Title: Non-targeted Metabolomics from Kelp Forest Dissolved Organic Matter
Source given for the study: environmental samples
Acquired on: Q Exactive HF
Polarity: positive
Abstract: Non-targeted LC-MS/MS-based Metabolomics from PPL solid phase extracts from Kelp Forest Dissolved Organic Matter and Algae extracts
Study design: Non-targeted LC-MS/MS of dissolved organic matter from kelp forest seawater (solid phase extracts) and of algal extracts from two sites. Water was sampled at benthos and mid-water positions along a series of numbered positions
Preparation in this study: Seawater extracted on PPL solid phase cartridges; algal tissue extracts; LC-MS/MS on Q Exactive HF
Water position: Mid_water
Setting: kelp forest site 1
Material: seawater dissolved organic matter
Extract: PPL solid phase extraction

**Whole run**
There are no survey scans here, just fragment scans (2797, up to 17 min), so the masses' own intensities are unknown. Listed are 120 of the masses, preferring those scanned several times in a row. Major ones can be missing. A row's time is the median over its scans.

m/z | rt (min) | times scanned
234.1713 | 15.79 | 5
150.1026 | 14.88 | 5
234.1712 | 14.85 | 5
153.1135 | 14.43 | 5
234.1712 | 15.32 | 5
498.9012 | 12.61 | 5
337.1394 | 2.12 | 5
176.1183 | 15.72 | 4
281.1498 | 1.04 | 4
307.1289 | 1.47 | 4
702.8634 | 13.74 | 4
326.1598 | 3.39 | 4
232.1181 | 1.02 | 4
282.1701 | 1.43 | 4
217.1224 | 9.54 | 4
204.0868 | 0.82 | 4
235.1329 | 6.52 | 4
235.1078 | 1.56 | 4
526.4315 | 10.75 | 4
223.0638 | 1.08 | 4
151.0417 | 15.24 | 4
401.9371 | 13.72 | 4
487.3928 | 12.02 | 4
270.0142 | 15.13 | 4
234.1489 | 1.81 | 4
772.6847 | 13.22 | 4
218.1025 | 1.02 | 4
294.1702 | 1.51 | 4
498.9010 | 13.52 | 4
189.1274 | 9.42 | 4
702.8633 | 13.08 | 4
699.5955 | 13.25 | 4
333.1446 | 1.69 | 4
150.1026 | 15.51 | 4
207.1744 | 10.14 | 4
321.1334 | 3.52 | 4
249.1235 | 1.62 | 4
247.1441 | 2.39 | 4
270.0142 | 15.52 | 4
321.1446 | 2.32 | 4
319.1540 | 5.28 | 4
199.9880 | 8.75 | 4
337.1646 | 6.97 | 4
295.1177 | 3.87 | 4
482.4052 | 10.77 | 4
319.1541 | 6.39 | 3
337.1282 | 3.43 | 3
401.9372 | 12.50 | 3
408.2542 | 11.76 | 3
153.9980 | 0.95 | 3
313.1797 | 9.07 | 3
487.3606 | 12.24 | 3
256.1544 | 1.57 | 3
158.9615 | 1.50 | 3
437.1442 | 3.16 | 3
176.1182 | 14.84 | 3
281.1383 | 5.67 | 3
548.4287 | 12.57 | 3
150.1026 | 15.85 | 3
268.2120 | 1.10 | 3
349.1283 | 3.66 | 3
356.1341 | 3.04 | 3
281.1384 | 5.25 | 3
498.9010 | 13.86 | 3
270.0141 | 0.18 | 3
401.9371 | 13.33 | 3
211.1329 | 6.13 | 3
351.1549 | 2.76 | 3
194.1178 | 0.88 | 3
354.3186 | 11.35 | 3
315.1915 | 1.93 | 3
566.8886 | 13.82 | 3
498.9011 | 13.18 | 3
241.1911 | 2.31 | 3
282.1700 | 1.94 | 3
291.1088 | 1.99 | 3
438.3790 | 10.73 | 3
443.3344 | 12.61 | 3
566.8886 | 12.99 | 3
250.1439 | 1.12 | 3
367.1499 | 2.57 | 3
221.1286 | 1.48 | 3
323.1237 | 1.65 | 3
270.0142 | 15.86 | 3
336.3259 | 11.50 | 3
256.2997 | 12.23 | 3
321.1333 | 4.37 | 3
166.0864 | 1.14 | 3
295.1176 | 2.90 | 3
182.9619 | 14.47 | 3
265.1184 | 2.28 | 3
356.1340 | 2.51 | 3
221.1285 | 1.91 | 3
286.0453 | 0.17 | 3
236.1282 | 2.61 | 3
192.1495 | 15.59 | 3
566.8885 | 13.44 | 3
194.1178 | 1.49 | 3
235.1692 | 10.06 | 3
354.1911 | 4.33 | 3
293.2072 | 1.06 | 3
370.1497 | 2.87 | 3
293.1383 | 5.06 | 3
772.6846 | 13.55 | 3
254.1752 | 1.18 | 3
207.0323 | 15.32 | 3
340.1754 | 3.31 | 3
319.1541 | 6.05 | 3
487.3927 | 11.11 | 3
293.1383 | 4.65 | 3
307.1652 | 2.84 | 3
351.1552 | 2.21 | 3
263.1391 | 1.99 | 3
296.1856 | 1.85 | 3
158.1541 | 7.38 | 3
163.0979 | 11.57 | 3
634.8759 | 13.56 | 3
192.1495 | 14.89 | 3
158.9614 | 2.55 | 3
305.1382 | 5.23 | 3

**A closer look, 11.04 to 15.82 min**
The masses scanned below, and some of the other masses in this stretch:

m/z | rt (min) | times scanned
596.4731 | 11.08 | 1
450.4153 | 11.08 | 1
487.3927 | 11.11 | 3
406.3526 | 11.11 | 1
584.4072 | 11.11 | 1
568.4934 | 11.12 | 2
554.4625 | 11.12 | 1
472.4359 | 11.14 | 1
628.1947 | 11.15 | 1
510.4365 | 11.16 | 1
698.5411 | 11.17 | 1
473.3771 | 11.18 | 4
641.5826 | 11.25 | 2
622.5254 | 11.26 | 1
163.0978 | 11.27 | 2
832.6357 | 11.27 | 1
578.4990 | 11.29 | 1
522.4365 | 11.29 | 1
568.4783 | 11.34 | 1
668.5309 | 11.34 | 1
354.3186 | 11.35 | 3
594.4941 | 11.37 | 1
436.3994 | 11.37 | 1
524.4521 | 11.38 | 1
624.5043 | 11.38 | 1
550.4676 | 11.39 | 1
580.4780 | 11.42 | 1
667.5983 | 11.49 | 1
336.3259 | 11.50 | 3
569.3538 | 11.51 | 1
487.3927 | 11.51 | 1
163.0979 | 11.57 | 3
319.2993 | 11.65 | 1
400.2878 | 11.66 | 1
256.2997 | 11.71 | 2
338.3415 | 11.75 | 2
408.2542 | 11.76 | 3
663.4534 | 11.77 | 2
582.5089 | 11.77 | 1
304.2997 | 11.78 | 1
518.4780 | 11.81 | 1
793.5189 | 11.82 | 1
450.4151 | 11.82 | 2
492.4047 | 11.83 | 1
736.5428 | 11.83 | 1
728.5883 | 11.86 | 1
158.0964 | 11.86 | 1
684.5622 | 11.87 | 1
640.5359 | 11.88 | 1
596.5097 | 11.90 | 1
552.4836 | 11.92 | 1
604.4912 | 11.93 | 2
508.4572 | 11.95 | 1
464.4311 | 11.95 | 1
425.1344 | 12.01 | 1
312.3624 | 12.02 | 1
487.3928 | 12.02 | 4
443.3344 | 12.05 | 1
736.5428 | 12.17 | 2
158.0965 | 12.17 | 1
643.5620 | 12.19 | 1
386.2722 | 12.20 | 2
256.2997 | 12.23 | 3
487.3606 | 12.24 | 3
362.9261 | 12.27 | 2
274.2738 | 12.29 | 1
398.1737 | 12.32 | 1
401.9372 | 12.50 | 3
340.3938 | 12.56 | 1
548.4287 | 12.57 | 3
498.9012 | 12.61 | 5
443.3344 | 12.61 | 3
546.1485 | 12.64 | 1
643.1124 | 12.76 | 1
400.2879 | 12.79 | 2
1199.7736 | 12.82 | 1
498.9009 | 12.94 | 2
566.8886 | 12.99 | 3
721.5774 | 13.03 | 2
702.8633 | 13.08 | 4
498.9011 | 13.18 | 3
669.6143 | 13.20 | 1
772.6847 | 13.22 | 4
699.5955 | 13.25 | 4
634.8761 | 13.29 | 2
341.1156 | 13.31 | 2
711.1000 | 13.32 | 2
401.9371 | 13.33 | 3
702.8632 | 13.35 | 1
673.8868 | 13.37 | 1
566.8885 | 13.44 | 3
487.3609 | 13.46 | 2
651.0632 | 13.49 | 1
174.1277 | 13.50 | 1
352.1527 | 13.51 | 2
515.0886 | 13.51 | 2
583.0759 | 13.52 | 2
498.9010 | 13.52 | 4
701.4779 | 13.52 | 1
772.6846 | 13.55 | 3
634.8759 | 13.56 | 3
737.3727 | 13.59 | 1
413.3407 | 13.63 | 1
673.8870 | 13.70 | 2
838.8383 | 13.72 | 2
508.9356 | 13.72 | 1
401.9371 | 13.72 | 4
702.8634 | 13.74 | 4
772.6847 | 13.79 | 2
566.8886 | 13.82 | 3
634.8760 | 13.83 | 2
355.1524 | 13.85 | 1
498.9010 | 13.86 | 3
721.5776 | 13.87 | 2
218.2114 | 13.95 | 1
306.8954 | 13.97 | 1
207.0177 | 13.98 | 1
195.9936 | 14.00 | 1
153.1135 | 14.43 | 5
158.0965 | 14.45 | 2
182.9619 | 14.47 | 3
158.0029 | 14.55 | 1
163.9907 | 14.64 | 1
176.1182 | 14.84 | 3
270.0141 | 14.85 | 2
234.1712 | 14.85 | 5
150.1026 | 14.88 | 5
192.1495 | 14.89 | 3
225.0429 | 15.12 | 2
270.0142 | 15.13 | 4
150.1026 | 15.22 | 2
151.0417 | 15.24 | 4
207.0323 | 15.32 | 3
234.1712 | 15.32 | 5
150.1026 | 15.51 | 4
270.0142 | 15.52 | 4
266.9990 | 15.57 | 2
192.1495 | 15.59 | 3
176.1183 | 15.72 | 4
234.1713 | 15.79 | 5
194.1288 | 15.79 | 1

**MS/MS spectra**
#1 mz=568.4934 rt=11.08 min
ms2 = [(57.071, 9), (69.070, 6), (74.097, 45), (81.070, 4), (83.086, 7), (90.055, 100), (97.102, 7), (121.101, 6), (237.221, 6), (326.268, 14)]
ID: [M+H]+ of C34H65NO5; a weak lead is CC(C)CCCCCCCCCCCC(=O)OC(CCCCCCCCCCCC(C)C)CC(=O)NCC(=O)O or something close to it. (p = 0.51).
Assigned peaks:
57.071 C4H9+
69.070 C5H9+
74.097 C4H12N+
81.070 C6H9+
83.086 C6H11+
90.055 C3H8NO2+
97.102 C7H13+
121.101 C9H13+
237.221 C16H29O+

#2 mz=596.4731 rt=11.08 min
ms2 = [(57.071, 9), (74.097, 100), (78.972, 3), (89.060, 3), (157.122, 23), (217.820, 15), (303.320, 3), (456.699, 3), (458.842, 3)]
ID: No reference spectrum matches. Formula candidates: C31H66NO9+ 0.40. Fragments with one fitting formula: 74.097 C4H12N+.

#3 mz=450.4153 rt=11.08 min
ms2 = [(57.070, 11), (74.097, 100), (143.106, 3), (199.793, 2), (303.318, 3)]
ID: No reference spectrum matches. Formula: undetermined. Fragments with one fitting formula: 74.097 C4H12N+, 57.070 C4H9+.

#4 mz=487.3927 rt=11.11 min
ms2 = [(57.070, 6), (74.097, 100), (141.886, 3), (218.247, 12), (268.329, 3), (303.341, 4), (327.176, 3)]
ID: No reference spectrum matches. Formula candidates: C27H55N2O3S+ 0.30. Fragments with one fitting formula: 74.097 C4H12N+, 57.070 C4H9+.

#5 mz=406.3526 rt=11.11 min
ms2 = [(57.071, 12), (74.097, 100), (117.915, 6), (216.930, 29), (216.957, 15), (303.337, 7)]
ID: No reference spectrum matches. Formula candidates: C22H48NO5+ 0.37. Fragments with one fitting formula: 74.097 C4H12N+.

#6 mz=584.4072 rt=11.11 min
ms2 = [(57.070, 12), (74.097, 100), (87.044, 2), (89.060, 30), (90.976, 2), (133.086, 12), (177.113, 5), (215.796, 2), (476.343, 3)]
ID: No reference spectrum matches. Formula: undetermined. Fragments with one fitting formula: 89.060 C4H9O2+, 74.097 C4H12N+, 57.070 C4H9+. Possible markers: 89.060 (polyethylene glycol unit).

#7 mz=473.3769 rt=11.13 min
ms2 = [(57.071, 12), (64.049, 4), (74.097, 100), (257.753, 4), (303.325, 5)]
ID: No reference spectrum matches. Formula candidates: C26H53N2O3S+ 0.09. Fragments with one fitting formula: 74.097 C4H12N+.

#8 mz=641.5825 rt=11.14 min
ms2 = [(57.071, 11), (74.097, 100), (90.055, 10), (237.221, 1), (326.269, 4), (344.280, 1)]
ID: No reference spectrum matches. Formula candidates: C38H77N2O5+ 0.46. Fragments with one fitting formula: 90.055 C3H8NO2+, 74.097 C4H12N+.

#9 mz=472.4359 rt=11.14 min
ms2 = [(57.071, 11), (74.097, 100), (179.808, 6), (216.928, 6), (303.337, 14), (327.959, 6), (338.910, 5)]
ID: The ion is C28H58NO4+. A better scan would help confirm this. (p = 0.94).
Assigned peaks:
57.071 C4H9+
74.097 C4H12N+

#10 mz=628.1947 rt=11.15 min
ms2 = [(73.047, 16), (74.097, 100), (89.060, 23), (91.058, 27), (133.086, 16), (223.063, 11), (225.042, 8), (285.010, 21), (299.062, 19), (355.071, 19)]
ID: Likely siloxane background ion. (p = 0.95)

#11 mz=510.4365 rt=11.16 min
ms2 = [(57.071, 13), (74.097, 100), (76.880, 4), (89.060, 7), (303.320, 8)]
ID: Ion formula probably C27H60NO7+. A better scan would help confirm this. (p = 0.75).
Assigned peaks:
57.071 C4H9+

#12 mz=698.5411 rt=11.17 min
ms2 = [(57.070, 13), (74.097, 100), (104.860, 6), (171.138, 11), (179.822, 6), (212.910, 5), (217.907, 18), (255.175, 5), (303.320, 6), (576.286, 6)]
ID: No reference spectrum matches. Formula: undetermined. Fragments with one fitting formula: 74.097 C4H12N+, 57.070 C4H9+.

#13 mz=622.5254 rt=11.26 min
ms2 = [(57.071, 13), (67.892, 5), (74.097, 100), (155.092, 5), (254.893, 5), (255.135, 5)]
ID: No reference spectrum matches. Formula candidates: C34H72NO8+ 0.47. Fragments with one fitting formula: 74.097 C4H12N+.

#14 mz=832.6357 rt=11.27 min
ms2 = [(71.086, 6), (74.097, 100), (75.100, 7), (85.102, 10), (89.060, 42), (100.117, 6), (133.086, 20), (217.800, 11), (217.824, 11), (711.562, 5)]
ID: Ion formula probably C42H90NO14+. (p = 0.86).
Assigned peaks:
71.086 C5H11+
85.102 C6H13+
89.060 C4H9O2+
133.086 C6H13O3+
711.562 C38H79O11+

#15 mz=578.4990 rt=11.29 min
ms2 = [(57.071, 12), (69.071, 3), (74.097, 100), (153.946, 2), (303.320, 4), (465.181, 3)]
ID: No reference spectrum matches. Formula candidates: C32H68NO7+ 0.53. Fragments with one fitting formula: 74.097 C4H12N+, 57.071 C4H9+.

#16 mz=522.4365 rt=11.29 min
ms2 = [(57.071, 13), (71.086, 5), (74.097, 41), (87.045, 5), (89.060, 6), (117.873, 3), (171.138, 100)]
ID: Ion formula probably C28H60NO7+. (p = 0.50).
Assigned peaks:
57.071 C4H9+
71.086 C5H11+
74.097 C4H12N+
87.045 C4H7O2+
171.138 C10H19O2+

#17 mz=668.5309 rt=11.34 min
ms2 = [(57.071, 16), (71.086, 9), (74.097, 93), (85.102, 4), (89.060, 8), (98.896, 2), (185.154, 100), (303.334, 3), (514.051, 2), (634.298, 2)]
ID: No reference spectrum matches. Formula candidates: C35H74NO10+ 0.58. Under C35H74NO10+: peaks explained: 185.154 C11H21O2+, 71.086 C5H11+, 57.071 C4H9+.

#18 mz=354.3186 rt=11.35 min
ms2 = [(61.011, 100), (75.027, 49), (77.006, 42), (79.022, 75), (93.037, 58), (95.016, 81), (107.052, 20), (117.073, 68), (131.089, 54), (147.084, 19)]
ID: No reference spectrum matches. Formula: undetermined.

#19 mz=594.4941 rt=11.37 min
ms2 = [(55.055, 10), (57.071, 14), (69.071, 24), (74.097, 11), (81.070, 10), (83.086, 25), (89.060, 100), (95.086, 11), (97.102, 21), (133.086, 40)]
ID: [M+NH4]+ of C32H64O8; a weak lead is CCCCCCCCC=CCCCCCCCCOCCOCCOCCOCCOCCOCCOCCO or something close to it. (p = 0.61). Class: Organooxygen compounds.
Assigned peaks:
55.055 C4H7+
57.071 C4H9+
69.071 C5H9+
81.070 C6H9+
83.086 C6H11+
95.086 C7H11+
97.102 C7H13+

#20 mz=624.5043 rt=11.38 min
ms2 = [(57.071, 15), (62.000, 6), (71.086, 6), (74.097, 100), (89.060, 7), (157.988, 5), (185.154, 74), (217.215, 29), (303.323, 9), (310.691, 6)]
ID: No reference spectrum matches. Formula: undetermined. Fragments with one fitting formula: 89.060 C4H9O2+, 74.097 C4H12N+, 71.086 C5H11+.

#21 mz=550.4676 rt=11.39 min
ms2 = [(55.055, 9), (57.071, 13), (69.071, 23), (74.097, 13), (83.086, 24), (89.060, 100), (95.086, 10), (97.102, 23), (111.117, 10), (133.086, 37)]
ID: [M+NH4]+ of C30H60O7; a weak lead is CCCCCCCCC=CCCCCCCCCOCCOCCOCCOCCOCCOCCO or something close to it. (p = 0.63).
Assigned peaks:
55.055 C4H7+
57.071 C4H9+
69.071 C5H9+
83.086 C6H11+
95.086 C7H11+
97.102 C7H13+
111.117 C8H15+

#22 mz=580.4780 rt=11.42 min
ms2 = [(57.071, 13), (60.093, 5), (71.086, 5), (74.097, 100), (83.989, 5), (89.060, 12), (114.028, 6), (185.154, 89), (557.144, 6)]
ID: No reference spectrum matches. Formula candidates: C31H66NO8+ 0.73. Under C31H66NO8+: peaks explained: 185.154 C11H21O2+, 71.086 C5H11+, 57.071 C4H9+.

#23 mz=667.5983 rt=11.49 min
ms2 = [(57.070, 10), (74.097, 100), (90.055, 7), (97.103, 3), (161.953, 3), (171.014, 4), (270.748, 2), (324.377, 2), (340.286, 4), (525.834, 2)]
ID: Ion formula probably C40H79N2O5+. (p = 0.64).
Assigned peaks:
57.070 C4H9+
74.097 C4H12N+
90.055 C3H8NO2+

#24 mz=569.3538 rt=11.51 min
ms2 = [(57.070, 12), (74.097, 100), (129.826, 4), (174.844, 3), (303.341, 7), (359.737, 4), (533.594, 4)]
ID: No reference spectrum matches. Formula: undetermined. Fragments with one fitting formula: 74.097 C4H12N+, 57.070 C4H9+.

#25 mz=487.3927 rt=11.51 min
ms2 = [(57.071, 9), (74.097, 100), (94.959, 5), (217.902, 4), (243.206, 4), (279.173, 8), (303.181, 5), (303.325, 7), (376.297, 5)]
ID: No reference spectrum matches. Formula candidates: C27H55N2O3S+ 0.14. Fragments with one fitting formula: 74.097 C4H12N+.

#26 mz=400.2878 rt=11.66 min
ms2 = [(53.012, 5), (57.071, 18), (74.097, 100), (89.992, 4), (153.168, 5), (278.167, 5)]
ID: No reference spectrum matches. Formula candidates: C22H42NO3S+ 0.45. Fragments with one fitting formula: 74.097 C4H12N+.

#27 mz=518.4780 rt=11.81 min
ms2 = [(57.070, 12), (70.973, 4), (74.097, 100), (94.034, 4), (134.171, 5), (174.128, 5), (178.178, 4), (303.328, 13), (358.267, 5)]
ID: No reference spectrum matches. Formula candidates: C30H64NO5+ 0.71. Under C30H64NO5+: assigned product ions: 174.128 C12H16N+, 57.070 C4H9+.

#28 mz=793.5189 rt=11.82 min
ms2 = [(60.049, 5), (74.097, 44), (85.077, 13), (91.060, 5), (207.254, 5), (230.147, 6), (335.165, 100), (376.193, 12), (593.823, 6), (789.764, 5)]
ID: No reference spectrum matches. Formula: undetermined. Fragments with one fitting formula: 85.077 C4H9N2+, 74.097 C4H12N+.

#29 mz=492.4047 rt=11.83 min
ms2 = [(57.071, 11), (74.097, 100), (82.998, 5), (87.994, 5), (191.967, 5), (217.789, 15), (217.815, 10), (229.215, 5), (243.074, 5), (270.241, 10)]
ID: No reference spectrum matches. Formula candidates: C30H54NO4+ 0.34. Fragments with one fitting formula: 74.097 C4H12N+.

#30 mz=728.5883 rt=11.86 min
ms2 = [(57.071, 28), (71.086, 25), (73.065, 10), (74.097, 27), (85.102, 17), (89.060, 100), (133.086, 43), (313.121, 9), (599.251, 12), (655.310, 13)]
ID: The ion is C38H82NO11+. (p = 0.94).
Assigned peaks:
57.071 C4H9+
71.086 C5H11+
73.065 C4H9O+
85.102 C6H13+

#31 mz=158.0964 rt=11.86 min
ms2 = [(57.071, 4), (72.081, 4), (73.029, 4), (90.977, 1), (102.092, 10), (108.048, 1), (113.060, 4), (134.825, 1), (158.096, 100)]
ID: Ion formula probably C11H12N+. Possibly formed in the source.

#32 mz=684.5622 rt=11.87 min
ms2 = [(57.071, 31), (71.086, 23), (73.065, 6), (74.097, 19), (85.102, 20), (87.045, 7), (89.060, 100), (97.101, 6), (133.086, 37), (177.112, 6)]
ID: [M+NH4]+ of C36H74O10; a weak lead is CCCCCCCCCCCCCCCCCCOCCOCCOCCOCCOCCOCCOCCOCCOCCO or something close to it. (p = 0.54). Class: Organooxygen compounds.
Assigned peaks:
57.071 C4H9+
71.086 C5H11+
73.065 C4H9O+
85.102 C6H13+
87.045 C4H7O2+
97.101 C7H13+

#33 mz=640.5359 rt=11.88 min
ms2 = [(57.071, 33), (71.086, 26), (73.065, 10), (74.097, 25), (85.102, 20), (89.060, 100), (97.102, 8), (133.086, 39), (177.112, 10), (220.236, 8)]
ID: The ion is C34H74NO9+. (p = 0.98).
Assigned peaks:
57.071 C4H9+
71.086 C5H11+
73.065 C4H9O+
85.102 C6H13+
97.102 C7H13+

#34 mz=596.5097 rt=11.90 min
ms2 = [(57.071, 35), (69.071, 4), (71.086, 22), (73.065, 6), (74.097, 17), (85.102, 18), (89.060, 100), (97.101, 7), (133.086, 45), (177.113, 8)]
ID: Ion C32H70NO8+, likely [M+NH4]+ of C32H66O8; structure open. (p = 0.85).
Assigned peaks:
57.071 C4H9+
71.086 C5H11+
73.065 C4H9O+
85.102 C6H13+
97.101 C7H13+
Structure candidates for C32H66O8 [M+NH4]+, most likely first:
CCCCCCCCCCCCCCCCCCOCCOCCOCCOCCOCCOCCOCCO 0.49
none of these 0.51

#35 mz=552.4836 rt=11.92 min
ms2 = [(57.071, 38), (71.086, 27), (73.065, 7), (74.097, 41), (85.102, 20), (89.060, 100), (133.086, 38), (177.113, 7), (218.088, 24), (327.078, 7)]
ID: The ion is C30H66NO7+. (p = 0.95). Class: Organooxygen compounds.
Assigned peaks:
57.071 C4H9+
71.086 C5H11+
73.065 C4H9O+
85.102 C6H13+

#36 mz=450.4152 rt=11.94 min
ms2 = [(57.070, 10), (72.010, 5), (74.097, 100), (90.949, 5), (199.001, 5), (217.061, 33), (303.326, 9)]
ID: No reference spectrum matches. Formula: undetermined. Fragments with one fitting formula: 74.097 C4H12N+, 57.070 C4H9+.

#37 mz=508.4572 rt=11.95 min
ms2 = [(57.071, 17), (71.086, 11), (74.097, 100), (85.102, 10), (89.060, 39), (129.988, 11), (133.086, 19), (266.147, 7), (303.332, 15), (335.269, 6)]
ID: The ion is C28H62NO6+. (p = 0.95). Class: Organooxygen compounds. A better scan would help confirm this.
Assigned peaks:
57.071 C4H9+
71.086 C5H11+
85.102 C6H13+

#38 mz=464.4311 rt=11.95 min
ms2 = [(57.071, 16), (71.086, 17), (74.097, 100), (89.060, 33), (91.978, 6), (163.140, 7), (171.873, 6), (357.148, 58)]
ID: The ion is C26H58NO5+. (p = 0.94). Class: Organooxygen compounds. A better scan would help confirm this.
Assigned peaks:
57.071 C4H9+
71.086 C5H11+

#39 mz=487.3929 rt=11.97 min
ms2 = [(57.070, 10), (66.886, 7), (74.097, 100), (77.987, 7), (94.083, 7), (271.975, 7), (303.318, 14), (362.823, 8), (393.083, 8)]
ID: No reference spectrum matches. Formula candidates: C27H55N2O3S+ 0.20. Fragments with one fitting formula: 74.097 C4H12N+, 57.070 C4H9+.

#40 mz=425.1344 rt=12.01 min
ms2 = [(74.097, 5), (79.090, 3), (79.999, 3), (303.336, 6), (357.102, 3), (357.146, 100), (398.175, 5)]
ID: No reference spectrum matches. Formula candidates: C22H21N2O7+ 0.45. Fragments with one fitting formula: 74.097 C4H12N+.

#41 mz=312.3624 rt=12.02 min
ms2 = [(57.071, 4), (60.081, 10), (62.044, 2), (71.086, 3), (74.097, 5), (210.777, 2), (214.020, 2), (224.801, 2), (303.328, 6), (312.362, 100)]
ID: Ion formula probably C21H46N+. (p = 0.87).
Assigned peaks:
57.071 C4H9+
60.081 C3H10N+
71.086 C5H11+
74.097 C4H12N+
312.362 precursor

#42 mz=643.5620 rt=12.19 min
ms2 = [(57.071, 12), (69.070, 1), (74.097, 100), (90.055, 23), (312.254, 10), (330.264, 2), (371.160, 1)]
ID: Level 4: C37H75N2O6+.
Assigned peaks:
57.071 C4H9+
74.097 C4H12N+
90.055 C3H8NO2+
312.254 C18H34NO3+

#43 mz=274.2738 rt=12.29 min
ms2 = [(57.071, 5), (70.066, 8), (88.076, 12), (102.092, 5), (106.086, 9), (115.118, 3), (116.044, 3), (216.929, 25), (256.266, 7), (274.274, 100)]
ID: [M+H]+ of C16H35NO2; a weak lead is Lauryldiethanolamine, CCCCCCCCCCCCN(CCO)CCO or something close to it.

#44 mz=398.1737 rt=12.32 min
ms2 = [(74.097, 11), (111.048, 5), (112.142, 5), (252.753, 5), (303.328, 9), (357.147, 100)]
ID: Ion formula probably C22H20N7O+. (p = 0.51).
Assigned peaks:
357.147 C20H17N6O+

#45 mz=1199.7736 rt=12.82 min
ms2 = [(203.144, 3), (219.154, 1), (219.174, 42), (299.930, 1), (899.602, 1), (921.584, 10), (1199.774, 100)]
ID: Antioxidant 1010, CC(C)(C)c1cc(CCC(=O)OCC(COC(=O)CCc2cc(C(C)(C)C)c(O)c(C(C)(C)C)c2)(COC(=O)CCc2cc(C(C)(C)C)c(O)c(C(C)(C)C)c2)COC(=O)CCc2cc(C(C)(C)C)c(O)c(C(C)(C)C)c2)cc(C(C)(C)C)c1O; C73H108O12, [M+Na]+. No standard was run. (p = 0.93).
Assigned peaks:
203.144 C14H19O+
219.174 C15H23O+ (piece *Cc1cc(C(C)(C)C)c(O)c(C(C)(C)C)c1)
1199.774 precursor
Structure candidates for C73H108O12 [M+Na]+, most likely first:
Antioxidant 1010, CC(C)(C)c1cc(CCC(=O)OCC(COC(=O)CCc2cc(C(C)(C)C)c(O)c(C(C)(C)C)c2)(COC(=O)CCc2cc(C(C)(C)C)c(O)c(C(C)(C)C)c2)COC(=O)CCc2cc(C(C)(C)C)c(O)c(C(C)(C)C)c2)cc(C(C)(C)C)c1O 0.93
none of these 0.07

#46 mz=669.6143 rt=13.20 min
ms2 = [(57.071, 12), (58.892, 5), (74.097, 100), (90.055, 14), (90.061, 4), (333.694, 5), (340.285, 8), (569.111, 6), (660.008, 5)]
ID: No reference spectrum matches. Formula candidates: C40H81N2O5+ 0.38. Fragments with one fitting formula: 90.055 C3H8NO2+, 74.097 C4H12N+.

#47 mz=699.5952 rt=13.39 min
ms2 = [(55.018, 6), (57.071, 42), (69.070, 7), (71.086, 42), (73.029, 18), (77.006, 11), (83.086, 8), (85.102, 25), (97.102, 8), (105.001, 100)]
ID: Ion formula probably C42H83O5S+. (p = 0.72).
Assigned peaks:
55.018 C3H3O+
57.071 C4H9+
69.070 C5H9+
71.086 C5H11+
73.029 C3H5O2+
77.006 C2H5OS+
83.086 C6H11+
85.102 C6H13+
97.102 C7H13+
105.001 C3H5O2S+

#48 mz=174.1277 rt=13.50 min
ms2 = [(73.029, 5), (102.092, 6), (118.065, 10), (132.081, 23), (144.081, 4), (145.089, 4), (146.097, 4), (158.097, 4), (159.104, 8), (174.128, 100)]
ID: Likely 2,2,4-Trimethyl-1,2-dihydroquinoline, CC1=CC(C)(C)Nc2ccccc21 or a close isomer (C12H15N, [M+H]+). (p = 0.71). Class: Quinolines and derivatives.
Assigned peaks:
118.065 C8H8N+
132.081 C9H10N+
144.081 C10H10N+
145.089 C10H11N+•
146.097 C10H12N+
158.097 C11H12N+
159.104 C11H13N+•
174.128 precursor
Structure candidates for C12H15N [M+H]+, most likely first:
2,2,4-Trimethyl-1,2-dihydroquinoline, CC1=CC(C)(C)Nc2ccccc21 0.38
none of these 0.62

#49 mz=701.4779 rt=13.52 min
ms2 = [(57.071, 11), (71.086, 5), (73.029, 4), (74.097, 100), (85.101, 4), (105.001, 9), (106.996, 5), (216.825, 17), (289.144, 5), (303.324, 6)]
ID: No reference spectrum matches. Formula: undetermined. Fragments with one fitting formula: 74.097 C4H12N+, 71.086 C5H11+.

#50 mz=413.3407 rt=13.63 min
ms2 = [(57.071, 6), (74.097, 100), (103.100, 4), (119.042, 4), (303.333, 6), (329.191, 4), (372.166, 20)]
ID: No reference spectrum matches. Formula: undetermined. Fragments with one fitting formula: 74.097 C4H12N+, 57.071 C4H9+.

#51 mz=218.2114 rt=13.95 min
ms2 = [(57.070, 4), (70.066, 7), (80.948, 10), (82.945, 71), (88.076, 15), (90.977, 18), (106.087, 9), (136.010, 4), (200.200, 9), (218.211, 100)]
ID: The ion is C12H28NO2+.

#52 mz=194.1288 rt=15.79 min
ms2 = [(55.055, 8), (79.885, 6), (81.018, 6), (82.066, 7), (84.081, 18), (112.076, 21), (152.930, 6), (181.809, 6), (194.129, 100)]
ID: Ion C10H16N3O+, likely [M+H]+ of C10H15N3O; structure open. (p = 0.87).
Assigned peaks:
55.055 C4H7+
82.066 C5H8N+
84.081 C5H10N+
112.076 C6H10NO+
194.129 precursor

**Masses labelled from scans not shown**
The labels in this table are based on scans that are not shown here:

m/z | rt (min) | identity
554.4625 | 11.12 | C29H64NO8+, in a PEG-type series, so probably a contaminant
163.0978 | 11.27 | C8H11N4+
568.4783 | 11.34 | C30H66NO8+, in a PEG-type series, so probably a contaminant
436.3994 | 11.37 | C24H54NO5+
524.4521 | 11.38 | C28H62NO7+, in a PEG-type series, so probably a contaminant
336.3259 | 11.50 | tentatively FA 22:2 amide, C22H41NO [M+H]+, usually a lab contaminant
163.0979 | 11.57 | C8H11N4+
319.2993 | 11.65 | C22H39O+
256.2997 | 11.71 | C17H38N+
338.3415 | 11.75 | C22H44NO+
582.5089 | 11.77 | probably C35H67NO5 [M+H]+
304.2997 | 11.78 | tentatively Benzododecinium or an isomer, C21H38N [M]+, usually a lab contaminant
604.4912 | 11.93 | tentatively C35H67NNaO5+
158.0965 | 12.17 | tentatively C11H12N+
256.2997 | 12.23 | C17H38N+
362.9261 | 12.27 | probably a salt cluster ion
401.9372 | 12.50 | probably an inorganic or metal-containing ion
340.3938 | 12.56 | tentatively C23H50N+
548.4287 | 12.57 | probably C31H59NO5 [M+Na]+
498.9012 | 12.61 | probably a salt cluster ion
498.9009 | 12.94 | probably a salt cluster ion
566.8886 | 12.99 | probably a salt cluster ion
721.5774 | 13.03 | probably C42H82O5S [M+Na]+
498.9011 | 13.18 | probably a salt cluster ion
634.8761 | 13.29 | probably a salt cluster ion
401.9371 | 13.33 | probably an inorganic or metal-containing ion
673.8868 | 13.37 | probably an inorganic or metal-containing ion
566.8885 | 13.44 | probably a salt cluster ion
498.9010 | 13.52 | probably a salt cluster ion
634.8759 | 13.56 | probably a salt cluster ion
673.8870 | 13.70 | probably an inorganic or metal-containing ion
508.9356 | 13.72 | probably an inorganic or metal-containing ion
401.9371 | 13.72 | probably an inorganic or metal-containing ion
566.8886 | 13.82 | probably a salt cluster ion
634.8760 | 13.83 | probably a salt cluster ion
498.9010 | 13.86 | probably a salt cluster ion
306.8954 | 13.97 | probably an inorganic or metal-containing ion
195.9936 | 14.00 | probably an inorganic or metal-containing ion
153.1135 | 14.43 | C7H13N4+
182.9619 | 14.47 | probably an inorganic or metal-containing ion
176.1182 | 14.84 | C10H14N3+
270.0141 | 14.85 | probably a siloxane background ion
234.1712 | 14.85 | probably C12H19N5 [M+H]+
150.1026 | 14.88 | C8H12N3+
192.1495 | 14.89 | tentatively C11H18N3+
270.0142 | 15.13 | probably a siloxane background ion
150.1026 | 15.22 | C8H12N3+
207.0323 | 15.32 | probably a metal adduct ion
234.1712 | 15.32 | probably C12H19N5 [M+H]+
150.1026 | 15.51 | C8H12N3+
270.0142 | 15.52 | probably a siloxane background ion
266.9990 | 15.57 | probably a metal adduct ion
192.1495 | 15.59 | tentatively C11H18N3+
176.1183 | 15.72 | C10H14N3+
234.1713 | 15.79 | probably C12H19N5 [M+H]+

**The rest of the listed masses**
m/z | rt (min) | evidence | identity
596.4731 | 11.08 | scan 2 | unassigned
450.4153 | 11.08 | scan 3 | unassigned
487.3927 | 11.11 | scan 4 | unassigned
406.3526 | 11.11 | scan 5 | unassigned
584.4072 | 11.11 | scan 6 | unassigned
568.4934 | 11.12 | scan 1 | tentatively CC(C)CCCCCCCCCCCC(=O)OC(CCCCCCCCCCCC(C)C)CC(=O)NCC(=O)O or an isomer, C34H65NO5 [M+H]+
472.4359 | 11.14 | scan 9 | probably C28H58NO4+
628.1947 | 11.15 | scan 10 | probably a siloxane background ion
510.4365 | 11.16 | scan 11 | tentatively C27H60NO7+, in a PEG-type series, so probably a contaminant
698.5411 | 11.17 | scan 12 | unassigned
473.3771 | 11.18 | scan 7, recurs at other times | unassigned (perhaps background, or a peak's tail)
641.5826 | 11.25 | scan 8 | unassigned
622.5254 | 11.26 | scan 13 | unassigned
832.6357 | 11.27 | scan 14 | tentatively C42H90NO14+
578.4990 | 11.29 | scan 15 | unassigned
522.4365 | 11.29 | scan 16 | tentatively C28H60NO7+
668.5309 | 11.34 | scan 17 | unassigned
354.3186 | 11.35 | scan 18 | unassigned
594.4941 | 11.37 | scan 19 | tentatively CCCCCCCCC=CCCCCCCCCOCCOCCOCCOCCOCCOCCOCCO or an isomer, C32H64O8 [M+NH4]+, usually a lab contaminant
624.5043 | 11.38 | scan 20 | unassigned
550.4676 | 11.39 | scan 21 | tentatively CCCCCCCCC=CCCCCCCCCOCCOCCOCCOCCOCCOCCO or an isomer, C30H60O7 [M+NH4]+, usually a lab contaminant
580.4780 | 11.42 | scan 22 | unassigned
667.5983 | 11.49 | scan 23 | tentatively C40H79N2O5+
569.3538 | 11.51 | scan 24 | unassigned
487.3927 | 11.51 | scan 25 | unassigned
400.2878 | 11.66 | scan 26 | unassigned
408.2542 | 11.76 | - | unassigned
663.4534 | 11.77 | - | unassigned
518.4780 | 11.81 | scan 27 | unassigned
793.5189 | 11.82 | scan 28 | unassigned
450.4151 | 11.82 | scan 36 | unassigned
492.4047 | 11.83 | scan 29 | unassigned
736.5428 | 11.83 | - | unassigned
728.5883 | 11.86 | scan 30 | C38H82NO11+, in a PEG-type series, so probably a contaminant
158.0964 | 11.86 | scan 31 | tentatively C11H12N+
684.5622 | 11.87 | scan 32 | tentatively CCCCCCCCCCCCCCCCCCOCCOCCOCCOCCOCCOCCOCCOCCOCCO or an isomer, C36H74O10 [M+NH4]+, usually a lab contaminant
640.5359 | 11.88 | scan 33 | C34H74NO9+, in a PEG-type series, so probably a contaminant
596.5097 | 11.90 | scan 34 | probably C32H66O8 [M+NH4]+, in a PEG-type series, so probably a contaminant
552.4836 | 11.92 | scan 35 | C30H66NO7+, in a PEG-type series, so probably a contaminant
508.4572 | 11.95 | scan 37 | probably C28H62NO6+, in a PEG-type series, so probably a contaminant
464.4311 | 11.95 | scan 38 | probably C26H58NO5+, in a PEG-type series, so probably a contaminant
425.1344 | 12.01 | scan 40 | unassigned
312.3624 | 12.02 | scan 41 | tentatively C21H46N+
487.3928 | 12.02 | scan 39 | unassigned
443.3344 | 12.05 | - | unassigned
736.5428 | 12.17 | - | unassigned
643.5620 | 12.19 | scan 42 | C37H75N2O6+
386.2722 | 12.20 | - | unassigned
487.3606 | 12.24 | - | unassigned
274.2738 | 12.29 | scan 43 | tentatively Lauryldiethanolamine or an isomer, C16H35NO2 [M+H]+, usually a lab contaminant
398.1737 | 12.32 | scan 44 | tentatively C22H20N7O+
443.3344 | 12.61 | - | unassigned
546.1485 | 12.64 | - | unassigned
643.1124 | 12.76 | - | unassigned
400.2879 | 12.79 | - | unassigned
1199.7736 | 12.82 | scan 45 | Antioxidant 1010, C73H108O12 [M+Na]+, usually a lab contaminant
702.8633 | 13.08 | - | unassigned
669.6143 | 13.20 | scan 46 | unassigned
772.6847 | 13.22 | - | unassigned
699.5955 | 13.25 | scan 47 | tentatively C42H83O5S+
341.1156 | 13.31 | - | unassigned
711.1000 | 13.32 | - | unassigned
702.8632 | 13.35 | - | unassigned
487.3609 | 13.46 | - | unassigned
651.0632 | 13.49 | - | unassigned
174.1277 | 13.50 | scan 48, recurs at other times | likely 2,2,4-Trimethyl-1,2-dihydroquinoline or an isomer, C12H15N [M+H]+, usually a lab contaminant (perhaps background, or a peak's tail)
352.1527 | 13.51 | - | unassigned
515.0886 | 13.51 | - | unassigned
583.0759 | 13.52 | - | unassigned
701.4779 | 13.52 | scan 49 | unassigned
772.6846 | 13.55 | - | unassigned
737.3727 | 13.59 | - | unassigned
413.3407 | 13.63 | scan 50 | unassigned
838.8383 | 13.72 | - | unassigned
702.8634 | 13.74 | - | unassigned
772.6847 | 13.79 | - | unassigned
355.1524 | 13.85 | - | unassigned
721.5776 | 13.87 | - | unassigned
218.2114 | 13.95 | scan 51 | probably C12H28NO2+
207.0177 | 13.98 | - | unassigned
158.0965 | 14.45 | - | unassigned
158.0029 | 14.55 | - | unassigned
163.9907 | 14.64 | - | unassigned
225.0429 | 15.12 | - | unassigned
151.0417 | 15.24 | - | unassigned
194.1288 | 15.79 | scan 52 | probably C10H15N3O [M+H]+